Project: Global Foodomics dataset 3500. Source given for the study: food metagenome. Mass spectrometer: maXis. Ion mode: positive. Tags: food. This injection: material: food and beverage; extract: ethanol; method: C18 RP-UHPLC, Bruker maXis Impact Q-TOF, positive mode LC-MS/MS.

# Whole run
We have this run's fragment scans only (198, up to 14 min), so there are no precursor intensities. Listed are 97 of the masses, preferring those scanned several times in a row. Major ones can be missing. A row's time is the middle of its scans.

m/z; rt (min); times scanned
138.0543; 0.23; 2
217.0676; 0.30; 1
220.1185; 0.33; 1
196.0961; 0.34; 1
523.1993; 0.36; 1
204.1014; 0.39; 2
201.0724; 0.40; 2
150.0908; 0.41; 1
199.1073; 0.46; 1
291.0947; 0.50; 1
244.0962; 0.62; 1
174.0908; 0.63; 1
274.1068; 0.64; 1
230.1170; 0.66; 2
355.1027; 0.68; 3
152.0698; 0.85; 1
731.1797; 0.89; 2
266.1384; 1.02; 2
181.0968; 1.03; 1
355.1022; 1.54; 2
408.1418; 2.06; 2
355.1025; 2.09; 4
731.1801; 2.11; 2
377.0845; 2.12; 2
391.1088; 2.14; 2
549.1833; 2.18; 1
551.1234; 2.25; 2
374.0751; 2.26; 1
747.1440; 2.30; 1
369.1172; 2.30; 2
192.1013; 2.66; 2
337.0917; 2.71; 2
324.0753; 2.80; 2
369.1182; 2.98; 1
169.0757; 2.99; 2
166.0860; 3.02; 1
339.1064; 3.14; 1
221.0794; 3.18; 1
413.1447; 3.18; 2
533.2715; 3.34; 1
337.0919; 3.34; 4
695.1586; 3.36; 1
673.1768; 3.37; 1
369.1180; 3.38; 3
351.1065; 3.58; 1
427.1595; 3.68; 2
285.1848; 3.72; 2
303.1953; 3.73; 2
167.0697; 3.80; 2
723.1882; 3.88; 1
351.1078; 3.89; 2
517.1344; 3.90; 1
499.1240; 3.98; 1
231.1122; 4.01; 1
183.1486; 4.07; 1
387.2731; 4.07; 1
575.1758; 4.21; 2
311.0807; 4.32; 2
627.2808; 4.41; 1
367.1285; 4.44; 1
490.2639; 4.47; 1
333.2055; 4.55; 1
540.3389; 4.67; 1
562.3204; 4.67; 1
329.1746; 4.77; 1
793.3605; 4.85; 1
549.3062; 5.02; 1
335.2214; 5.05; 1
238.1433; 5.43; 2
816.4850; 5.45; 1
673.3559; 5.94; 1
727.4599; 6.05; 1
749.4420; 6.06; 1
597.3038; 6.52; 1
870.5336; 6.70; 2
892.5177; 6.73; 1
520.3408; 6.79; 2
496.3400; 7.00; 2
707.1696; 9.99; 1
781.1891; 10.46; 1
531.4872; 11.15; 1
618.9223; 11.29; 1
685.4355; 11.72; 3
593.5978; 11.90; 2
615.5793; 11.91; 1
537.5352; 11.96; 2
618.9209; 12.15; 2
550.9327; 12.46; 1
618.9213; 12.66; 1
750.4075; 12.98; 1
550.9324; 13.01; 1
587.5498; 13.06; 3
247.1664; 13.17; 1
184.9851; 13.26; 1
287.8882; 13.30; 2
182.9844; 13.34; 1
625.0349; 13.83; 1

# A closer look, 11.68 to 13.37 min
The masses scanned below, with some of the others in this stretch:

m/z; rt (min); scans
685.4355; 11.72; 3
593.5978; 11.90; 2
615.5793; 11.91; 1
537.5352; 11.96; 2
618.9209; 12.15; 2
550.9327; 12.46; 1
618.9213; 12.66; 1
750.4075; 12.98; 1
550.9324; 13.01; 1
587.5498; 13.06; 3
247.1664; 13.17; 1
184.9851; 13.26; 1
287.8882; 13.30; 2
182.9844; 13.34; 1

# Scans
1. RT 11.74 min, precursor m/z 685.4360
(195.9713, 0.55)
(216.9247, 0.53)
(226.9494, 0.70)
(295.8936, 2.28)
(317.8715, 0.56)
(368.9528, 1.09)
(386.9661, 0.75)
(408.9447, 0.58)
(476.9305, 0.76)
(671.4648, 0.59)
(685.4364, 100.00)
Best ion formula, uncertain: C42H63NaO4P+. Another ion of the same compound would help confirm this.

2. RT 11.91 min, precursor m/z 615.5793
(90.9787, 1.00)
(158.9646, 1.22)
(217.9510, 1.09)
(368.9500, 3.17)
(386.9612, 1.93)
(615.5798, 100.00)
Best ion formula, uncertain: C38H76N2NaO2+. A better scan would help confirm this.

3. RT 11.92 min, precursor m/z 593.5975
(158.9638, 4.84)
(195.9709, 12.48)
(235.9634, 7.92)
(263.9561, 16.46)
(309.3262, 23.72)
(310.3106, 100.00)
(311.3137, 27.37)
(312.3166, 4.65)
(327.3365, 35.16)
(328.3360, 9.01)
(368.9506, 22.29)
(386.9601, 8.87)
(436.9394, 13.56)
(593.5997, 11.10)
[M+H]+ of C38H76N2O2; a weak lead is CCCCCCCCCCCCCCCCCC(=O)NCCNC(=O)CCCCCCCCCCCCCCCCC or something close to it. A better scan would help confirm this. Confidence 0.70.
Fragment ions: 593.5997 = C38H77N2O2+ (precursor); 327.3365 = C20H43N2O+; 310.3106 = C20H40NO+; 309.3262 = C20H41N2+

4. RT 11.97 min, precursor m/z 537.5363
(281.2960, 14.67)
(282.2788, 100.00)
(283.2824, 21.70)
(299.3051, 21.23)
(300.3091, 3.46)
[M+H]+ of C34H68N2O2; a weak lead is N-[2-(hexadecanoylamino)ethyl]hexadecanamide, CCCCCCCCCCCCCCCC(=O)NCCNC(=O)CCCCCCCCCCCCCCC or something close to it. Confidence 0.68.
Fragment ions: 299.3051 = C18H39N2O+; 282.2788 = C18H36NO+; 281.2960 = C18H37N2+

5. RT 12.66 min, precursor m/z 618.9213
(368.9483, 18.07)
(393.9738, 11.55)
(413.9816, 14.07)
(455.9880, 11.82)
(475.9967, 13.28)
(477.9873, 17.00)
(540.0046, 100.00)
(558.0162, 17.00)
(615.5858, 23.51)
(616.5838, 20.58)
Reads as inorganic or metal-containing ion. A better scan would help confirm this. Confidence 0.78.

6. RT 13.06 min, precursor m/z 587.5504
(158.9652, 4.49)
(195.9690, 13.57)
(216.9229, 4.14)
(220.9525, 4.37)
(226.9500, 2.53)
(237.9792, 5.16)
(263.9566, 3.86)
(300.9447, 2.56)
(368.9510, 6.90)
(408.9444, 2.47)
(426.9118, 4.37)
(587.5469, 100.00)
Reads as inorganic or metal-containing ion. Confidence 0.80.

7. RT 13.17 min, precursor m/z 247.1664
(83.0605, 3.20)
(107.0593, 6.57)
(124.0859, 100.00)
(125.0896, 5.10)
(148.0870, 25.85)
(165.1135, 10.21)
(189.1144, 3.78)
Best ion formula, uncertain: C12H19N6+. Confidence 0.74.
Fragment ions: 165.1135 = C8H13N4+; 148.0870 = C8H10N3+; 124.0859 = C6H10N3+; 107.0593 = C6H7N2+

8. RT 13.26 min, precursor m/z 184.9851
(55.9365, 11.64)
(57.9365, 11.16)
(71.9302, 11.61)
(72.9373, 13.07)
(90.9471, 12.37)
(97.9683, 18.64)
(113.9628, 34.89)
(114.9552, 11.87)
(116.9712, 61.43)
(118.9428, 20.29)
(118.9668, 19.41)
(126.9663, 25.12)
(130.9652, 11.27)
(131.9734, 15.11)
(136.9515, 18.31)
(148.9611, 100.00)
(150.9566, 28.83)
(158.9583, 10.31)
Reads as inorganic or metal-containing ion. Confidence 0.80.

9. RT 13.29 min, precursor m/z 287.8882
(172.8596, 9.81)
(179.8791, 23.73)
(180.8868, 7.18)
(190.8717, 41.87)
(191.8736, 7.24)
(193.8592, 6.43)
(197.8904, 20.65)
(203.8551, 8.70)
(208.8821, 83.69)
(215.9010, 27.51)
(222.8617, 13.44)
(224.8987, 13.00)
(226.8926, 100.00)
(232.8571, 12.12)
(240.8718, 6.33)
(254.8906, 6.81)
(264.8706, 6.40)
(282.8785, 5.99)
Reads as inorganic or metal-containing ion. Confidence 0.80.

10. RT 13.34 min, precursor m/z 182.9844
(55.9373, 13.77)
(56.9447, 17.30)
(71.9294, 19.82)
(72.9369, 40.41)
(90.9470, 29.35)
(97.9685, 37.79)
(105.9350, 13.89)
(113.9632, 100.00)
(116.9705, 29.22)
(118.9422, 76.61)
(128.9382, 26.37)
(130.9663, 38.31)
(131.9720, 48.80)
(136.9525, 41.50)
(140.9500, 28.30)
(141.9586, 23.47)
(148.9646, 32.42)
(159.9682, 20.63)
Reads as inorganic or metal-containing ion. Confidence 0.80.

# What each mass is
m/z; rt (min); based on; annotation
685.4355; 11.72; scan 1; tentatively C42H63NaO4P+
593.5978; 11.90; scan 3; tentatively CCCCCCCCCCCCCCCCCC(=O)NCCNC(=O)CCCCCCCCCCCCCCCCC or an isomer, C38H76N2O2 [M+H]+, usually a lab contaminant
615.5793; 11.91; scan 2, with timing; probably [M+Na]+ of the molecule that gives 593.5978 (C38H76N2O2), usually a lab contaminant
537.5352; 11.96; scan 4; tentatively N-[2-(hexadecanoylamino)ethyl]hexadecanamide or an isomer, C34H68N2O2 [M+H]+, usually a lab contaminant
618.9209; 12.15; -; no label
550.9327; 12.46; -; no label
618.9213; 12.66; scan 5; probably an inorganic or metal-containing ion
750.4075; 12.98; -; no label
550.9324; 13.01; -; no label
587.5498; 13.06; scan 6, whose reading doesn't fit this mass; no label
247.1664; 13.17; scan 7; tentatively C12H19N6+
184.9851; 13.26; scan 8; probably an inorganic or metal-containing ion
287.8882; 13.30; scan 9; probably an inorganic or metal-containing ion
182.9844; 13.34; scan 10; probably an inorganic or metal-containing ion

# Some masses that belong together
- At 11.90 min, 2 masses probably come from one molecule, tentatively CCCCCCCCCCCCCCCCCC(=O)NCCNC(=O)CCCCCCCCCCCCCCCCC or an isomer (C38H76N2O2), usually a lab contaminant: 593.5978 [M+H]+ and 615.5793 [M+Na]+.